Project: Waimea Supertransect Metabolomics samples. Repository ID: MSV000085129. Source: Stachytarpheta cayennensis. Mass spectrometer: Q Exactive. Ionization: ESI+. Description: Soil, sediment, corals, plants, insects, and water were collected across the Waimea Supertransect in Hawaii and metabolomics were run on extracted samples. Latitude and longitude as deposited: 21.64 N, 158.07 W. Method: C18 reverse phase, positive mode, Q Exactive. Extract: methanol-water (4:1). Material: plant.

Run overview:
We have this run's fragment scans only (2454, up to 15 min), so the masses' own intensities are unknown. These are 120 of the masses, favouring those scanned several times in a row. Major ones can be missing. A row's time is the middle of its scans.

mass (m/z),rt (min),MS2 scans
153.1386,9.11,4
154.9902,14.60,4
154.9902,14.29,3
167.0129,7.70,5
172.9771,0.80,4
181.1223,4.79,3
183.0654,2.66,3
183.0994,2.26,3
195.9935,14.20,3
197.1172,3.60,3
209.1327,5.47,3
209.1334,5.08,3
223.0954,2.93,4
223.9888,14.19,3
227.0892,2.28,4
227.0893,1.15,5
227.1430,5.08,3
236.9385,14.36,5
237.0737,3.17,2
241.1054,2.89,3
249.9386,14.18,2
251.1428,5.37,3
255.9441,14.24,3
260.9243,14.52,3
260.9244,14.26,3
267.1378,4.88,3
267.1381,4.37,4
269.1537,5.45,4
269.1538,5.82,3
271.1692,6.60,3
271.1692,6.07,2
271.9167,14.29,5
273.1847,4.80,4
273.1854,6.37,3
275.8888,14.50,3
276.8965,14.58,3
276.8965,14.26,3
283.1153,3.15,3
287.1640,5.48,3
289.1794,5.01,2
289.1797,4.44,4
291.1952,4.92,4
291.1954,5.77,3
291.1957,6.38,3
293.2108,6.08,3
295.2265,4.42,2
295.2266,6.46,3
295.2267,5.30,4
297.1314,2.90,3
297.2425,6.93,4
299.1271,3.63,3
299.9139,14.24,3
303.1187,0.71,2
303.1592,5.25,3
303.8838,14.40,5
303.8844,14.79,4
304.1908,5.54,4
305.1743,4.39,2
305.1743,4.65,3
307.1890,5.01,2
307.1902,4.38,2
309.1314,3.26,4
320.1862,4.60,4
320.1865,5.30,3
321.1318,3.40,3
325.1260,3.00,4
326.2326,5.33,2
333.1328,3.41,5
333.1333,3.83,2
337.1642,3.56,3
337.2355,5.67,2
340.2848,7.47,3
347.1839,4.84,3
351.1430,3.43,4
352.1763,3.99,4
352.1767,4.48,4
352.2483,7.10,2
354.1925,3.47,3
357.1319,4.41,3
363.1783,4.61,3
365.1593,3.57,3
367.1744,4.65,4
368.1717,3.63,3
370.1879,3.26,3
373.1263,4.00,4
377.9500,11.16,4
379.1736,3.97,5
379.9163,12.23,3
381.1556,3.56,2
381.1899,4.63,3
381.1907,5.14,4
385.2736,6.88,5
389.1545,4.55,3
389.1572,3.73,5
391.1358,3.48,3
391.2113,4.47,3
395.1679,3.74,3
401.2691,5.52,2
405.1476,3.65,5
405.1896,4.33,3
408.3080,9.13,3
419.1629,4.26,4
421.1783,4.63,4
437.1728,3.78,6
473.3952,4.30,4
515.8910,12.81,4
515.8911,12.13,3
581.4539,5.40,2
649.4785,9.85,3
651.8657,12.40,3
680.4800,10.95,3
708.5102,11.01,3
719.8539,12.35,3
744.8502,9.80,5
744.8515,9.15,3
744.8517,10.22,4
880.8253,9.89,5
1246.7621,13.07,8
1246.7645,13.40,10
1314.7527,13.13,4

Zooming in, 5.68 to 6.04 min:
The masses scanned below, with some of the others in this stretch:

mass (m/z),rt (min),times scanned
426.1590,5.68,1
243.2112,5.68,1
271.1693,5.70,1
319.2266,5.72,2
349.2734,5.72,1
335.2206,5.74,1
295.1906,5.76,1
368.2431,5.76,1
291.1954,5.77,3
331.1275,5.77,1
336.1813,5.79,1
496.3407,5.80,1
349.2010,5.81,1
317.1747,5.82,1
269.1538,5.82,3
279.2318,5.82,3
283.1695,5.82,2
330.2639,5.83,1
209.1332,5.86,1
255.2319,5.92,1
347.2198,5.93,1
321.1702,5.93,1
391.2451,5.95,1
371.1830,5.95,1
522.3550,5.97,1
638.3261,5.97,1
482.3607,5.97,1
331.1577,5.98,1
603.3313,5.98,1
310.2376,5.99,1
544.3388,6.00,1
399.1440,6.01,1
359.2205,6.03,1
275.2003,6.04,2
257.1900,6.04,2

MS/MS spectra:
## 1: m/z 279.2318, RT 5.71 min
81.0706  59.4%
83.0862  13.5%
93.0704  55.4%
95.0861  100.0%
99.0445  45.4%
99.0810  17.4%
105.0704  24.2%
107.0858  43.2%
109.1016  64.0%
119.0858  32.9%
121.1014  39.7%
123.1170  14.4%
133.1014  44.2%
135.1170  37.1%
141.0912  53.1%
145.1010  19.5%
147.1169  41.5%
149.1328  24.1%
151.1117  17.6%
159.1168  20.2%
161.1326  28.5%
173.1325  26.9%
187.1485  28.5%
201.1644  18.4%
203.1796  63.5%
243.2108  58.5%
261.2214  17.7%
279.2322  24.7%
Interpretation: Neutral losses: H2O to 261.2214, 2 H2O to 243.2108. Probably FA 18:3, C18H30O2, as [M+H]+.

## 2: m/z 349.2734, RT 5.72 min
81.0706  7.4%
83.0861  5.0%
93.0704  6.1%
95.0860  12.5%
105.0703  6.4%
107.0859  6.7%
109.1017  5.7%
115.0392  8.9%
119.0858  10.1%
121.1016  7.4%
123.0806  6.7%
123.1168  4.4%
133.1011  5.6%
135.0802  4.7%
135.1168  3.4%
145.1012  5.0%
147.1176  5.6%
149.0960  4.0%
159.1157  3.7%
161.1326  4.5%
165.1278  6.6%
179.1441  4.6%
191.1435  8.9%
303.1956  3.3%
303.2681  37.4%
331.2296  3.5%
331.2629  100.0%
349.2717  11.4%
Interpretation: The ion is C22H37O3+.
Ranked candidates for C22H36O3 [M+H]+:
CC=Cc1oc(CCCCCCCCCCCCC(=O)O)c(C)c1C (in silico) 6%
CCCC=Cc1oc(CCCCCCCCCCC(=O)O)c(C)c1C 6%
not listed 88%

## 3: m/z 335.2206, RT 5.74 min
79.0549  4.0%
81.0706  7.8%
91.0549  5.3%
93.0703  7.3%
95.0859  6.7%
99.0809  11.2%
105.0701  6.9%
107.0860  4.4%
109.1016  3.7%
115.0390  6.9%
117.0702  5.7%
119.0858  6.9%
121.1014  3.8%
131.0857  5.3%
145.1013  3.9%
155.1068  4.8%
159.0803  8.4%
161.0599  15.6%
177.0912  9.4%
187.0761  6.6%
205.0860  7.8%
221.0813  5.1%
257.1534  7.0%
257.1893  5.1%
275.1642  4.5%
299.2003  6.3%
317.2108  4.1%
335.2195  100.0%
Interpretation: Neutral losses: H2O to 317.2108, 2 H2O to 299.2003. Fragments with one fitting formula: 115.0390 C5H7O3+, 105.0701 C8H9+, 99.0809 C6H11O+, 93.0703 C7H9+, 81.0706 C6H9+. Tentative formulas, best first: C20H31O4+ 0.87. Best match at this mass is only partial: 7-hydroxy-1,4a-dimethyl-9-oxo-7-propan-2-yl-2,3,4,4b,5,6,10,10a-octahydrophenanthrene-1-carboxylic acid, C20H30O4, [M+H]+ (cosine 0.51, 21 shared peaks). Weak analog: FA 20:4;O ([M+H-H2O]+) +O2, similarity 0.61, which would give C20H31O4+.

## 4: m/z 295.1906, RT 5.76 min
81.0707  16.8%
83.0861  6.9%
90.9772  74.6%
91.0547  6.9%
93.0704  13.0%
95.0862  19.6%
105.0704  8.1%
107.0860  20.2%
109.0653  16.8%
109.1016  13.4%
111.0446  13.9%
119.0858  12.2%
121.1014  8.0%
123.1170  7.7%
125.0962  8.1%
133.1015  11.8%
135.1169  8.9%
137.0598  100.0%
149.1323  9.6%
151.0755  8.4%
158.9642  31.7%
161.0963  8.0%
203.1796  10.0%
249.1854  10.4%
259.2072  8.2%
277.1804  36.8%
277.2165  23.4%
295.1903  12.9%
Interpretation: Neutral losses: H2O to 277.1804, CH2O2 to 249.1854. Ion C17H27O4+, likely [M+H]+ of C17H26O4; structure open.

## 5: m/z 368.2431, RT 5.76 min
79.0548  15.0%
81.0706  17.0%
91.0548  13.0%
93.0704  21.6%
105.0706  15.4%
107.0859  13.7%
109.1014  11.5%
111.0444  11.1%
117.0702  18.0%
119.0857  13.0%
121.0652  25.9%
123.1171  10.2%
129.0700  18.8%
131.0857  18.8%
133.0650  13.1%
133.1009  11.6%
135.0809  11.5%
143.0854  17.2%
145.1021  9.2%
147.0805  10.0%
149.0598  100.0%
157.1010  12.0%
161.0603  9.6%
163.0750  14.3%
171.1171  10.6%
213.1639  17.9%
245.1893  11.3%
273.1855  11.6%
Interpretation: Ion C20H34NO5+, likely [M+NH4]+ of C20H30O5; structure open.

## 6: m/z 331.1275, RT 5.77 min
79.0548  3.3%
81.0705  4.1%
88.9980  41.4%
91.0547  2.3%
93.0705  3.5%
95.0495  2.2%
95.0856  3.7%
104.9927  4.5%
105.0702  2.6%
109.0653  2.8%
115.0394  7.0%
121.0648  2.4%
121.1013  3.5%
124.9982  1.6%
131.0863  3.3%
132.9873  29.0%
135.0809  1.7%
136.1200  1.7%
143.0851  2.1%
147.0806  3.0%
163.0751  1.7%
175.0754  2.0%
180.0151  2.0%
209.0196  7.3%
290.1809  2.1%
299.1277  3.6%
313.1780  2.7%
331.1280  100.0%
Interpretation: Fragments with one fitting formula: 121.1013 C9H13+, 115.0394 C5H7O3+, 95.0856 C7H11+, 93.0705 C7H9+, 81.0705 C6H9+. Formula: undetermined. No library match.

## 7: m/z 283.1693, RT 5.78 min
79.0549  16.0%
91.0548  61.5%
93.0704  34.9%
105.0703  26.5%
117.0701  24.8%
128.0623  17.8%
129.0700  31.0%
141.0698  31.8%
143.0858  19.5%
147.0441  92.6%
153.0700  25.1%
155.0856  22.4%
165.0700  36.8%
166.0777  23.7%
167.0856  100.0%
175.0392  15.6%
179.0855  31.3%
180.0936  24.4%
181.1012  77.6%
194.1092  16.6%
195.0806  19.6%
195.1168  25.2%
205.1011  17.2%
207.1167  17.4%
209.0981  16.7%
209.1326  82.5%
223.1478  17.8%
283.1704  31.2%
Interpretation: The ion is C19H23O2+.

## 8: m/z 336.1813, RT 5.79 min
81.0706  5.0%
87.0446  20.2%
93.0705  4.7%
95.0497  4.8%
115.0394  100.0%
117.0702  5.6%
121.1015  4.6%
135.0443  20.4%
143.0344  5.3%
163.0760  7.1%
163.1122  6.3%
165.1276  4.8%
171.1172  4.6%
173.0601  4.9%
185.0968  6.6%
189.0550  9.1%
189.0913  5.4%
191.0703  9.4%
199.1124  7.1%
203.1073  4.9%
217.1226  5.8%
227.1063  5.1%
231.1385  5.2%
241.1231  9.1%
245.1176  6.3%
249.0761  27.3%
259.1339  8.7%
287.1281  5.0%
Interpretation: Ion formula probably C18H26NO5+.

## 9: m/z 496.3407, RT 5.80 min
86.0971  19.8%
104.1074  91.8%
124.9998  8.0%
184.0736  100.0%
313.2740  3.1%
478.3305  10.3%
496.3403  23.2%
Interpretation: Assigned product ions: 184.0736 C5H15NO4P+, 104.1074 C5H14NO+. lysophosphatidylcholine; LPC 16:0; C24H50NO7P; [M+H]+.

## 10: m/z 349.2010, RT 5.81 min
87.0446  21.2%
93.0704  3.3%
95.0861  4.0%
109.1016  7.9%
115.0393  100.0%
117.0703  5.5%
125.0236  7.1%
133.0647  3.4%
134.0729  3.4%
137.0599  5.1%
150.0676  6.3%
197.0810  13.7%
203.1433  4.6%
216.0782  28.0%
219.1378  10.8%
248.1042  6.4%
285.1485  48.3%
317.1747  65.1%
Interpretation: Neutral losses: CH4O to 317.1747. Ion C20H29O5+, likely [M+H]+ of C20H28O5; structure open.

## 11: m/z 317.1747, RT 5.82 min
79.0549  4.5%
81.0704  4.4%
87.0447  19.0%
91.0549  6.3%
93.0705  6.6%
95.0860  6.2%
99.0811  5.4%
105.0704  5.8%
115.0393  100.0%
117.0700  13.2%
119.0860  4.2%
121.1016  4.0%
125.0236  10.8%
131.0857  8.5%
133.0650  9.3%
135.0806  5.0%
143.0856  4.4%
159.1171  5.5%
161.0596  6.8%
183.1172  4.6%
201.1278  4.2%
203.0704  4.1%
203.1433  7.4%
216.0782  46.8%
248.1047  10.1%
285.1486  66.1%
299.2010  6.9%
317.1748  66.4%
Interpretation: The ion is C19H25O4+.

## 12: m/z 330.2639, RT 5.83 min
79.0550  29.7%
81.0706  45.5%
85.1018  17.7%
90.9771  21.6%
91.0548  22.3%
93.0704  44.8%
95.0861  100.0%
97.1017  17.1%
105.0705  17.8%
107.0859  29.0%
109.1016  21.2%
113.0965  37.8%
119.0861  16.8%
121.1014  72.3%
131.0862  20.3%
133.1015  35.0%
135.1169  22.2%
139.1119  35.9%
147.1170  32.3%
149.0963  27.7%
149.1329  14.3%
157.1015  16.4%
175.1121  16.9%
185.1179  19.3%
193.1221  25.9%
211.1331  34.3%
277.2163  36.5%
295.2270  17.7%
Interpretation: Neutral losses: H2O + NH3 to 295.2270. [M+NH4]+ of C18H32O4; a weak lead is CCCCCC1OC1CC1OC1CCCCCCCC(=O)O or something close to it.
Ranked candidates for C18H32O4 [M+NH4]+:
CCCCCC1OC1CC1OC1CCCCCCCC(=O)O 41%
not listed 59%

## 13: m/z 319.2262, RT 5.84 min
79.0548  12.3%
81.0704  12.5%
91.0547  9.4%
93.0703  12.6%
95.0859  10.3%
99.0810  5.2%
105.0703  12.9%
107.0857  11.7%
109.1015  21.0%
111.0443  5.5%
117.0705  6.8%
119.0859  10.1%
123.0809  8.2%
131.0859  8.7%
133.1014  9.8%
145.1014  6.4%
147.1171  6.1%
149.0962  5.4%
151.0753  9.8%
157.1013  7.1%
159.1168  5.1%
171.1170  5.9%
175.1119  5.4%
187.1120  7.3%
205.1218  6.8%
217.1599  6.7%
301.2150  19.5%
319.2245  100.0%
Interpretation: Fragments with one fitting formula: 109.1015 C8H13+, 105.0703 C8H9+, 93.0703 C7H9+, 81.0704 C6H9+, 79.0548 C6H7+. Formula: undetermined. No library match.

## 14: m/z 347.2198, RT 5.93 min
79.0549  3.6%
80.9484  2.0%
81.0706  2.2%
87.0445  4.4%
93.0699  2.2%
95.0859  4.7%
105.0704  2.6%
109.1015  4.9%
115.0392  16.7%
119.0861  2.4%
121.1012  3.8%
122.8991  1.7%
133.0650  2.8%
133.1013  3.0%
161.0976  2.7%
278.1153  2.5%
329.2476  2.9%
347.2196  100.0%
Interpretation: Fragments with one fitting formula: 121.1012 C9H13+, 115.0392 C5H7O3+, 109.1015 C8H13+, 95.0859 C7H11+, 87.0445 C4H7O2+. Tentative formulas, best first: C19H32NaO4+ 0.13. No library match.

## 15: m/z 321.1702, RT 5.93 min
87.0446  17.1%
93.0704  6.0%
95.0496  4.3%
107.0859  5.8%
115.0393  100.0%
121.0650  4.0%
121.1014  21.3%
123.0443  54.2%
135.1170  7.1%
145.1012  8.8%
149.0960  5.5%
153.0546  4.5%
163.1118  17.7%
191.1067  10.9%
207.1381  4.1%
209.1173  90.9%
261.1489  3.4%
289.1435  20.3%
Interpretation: Peaks explained: 209.1173 C12H17O3+, 123.0443 C7H7O2+, 121.1014 C9H13+, 115.0393 C5H7O3+. Ion formula probably C18H25O5+.

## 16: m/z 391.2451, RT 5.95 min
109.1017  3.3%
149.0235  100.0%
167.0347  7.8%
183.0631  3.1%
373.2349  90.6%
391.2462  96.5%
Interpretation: Neutral losses: H2O to 373.2349. Ion formula probably C21H36NaO5+. A better scan would help confirm this.

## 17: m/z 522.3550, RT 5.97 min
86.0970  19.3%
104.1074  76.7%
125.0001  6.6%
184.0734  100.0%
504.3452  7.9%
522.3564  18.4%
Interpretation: LPC 18:1, C26H52NO7P, [M+H]+; lysophosphatidylcholine by its class-specific fragments.

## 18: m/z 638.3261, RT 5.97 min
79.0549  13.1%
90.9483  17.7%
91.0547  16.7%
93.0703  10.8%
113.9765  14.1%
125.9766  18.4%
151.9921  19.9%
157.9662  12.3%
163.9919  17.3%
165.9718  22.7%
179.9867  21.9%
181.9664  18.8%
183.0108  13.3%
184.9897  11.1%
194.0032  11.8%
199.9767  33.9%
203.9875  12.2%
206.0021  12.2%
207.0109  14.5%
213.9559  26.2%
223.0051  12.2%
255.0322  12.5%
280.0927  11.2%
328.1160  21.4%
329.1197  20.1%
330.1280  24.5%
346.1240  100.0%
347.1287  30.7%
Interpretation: Fragments with one fitting formula: 93.0703 C7H9+, 91.0547 C7H7+, 79.0549 C6H7+. Formula: undetermined. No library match.

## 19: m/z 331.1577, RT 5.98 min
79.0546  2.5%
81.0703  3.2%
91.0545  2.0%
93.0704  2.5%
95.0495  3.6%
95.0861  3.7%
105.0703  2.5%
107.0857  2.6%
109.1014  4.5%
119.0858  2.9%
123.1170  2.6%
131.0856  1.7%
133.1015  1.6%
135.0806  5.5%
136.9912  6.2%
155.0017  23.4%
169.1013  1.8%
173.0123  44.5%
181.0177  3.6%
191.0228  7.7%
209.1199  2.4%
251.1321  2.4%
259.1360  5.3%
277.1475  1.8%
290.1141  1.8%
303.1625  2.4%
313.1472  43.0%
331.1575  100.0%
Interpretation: Neutral losses: H2O to 313.1472. Fragments with one fitting formula: 135.0806 C9H11O+, 109.1014 C8H13+, 95.0861 C7H11+, 95.0495 C6H7O+, 81.0703 C6H9+. Formula: undetermined. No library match.

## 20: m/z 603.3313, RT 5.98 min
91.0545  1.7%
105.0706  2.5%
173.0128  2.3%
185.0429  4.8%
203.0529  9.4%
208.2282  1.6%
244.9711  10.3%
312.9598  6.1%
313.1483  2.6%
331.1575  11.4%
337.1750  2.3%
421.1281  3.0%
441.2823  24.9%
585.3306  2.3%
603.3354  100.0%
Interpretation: Fragments with one fitting formula: 105.0706 C8H9+, 91.0545 C7H7+. Formula: undetermined. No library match.

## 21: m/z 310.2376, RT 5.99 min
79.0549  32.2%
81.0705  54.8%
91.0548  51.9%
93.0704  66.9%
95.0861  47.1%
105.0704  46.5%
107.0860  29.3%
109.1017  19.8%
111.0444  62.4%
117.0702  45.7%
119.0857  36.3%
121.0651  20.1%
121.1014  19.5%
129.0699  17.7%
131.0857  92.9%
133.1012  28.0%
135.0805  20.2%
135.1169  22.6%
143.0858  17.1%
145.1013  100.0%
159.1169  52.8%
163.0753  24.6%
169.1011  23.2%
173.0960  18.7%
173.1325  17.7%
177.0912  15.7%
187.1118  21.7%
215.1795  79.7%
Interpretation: Ion C18H32NO3+, likely [M+NH4]+ of C18H28O3; structure open.

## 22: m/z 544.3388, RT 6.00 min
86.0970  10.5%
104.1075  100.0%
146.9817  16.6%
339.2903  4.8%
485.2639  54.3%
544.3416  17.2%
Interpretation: Comes out with scan 17, and the two masses fit one molecule, C26H52NO7P, as [M+H]+ there and [M+Na]+ here. Peaks explained: 485.2639 C23H43NaO7P+, 146.9817 C2H5NaO4P+, 104.1075 C5H14NO+, 86.0970 C5H12N+. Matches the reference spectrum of LPC 18:1: C26H52NO7P, ion [M+Na]+. Compound class: lysophosphatidylcholine.

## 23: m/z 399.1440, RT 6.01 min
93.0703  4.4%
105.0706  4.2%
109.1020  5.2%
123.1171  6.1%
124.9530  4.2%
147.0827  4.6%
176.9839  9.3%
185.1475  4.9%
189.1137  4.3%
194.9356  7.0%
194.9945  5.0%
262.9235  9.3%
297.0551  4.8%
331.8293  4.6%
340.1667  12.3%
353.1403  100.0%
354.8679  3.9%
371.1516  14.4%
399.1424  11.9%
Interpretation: The ion is C22H23O7+.

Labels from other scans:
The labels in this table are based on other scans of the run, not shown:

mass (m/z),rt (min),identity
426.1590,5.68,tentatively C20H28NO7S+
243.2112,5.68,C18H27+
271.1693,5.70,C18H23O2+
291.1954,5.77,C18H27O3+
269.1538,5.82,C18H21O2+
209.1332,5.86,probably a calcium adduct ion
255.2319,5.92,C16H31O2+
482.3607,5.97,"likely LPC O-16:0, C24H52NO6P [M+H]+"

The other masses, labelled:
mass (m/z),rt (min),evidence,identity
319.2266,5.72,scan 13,no label
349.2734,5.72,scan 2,C22H37O3+
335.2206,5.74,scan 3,no label
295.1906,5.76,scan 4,probably C17H26O4 [M+H]+
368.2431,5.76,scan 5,probably C20H30O5 [M+NH4]+
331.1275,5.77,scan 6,no label
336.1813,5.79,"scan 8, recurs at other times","tentatively C18H26NO5+ (perhaps background, or a peak's tail)"
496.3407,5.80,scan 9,"LPC 16:0, C24H50NO7P [M+H]+"
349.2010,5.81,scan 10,probably C20H28O5 [M+H]+
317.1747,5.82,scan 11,C19H25O4+
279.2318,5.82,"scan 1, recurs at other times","likely FA 18:3, C18H30O2 [M+H]+ (perhaps background, or a peak's tail)"
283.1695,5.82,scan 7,C19H23O2+
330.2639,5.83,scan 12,"tentatively CCCCCC1OC1CC1OC1CCCCCCCC(=O)O or an isomer, C18H32O4 [M+NH4]+"
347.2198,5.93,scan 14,no label
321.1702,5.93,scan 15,tentatively C18H25O5+
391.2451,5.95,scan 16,tentatively C21H36NaO5+
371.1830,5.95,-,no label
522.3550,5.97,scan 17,"LPC 18:1, C26H52NO7P [M+H]+"
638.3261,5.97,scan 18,no label
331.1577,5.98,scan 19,no label
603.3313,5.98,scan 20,no label
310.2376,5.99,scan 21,probably C18H28O3 [M+NH4]+
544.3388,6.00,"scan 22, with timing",probably [M+Na]+ of the molecule that gives 522.3550 (LPC 18:1)
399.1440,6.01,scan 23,C22H23O7+
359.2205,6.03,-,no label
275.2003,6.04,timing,probably [M+H-H2O]+ of the molecule that gives 310.2376 (C18H28O3)
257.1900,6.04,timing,probably [M+H-2H2O]+ of the molecule that gives 310.2376 (C18H28O3)

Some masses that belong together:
- At 5.97 min, 2 masses probably come from one molecule, LPC 18:1 (C26H52NO7P): 522.3550 [M+H]+ and 544.3388 [M+Na]+.
- At 5.99 min, 3 masses probably come from one molecule, C18H28O3: 310.2376 [M+NH4]+, 275.2003 [M+H-H2O]+ and 257.1900 [M+H-2H2O]+.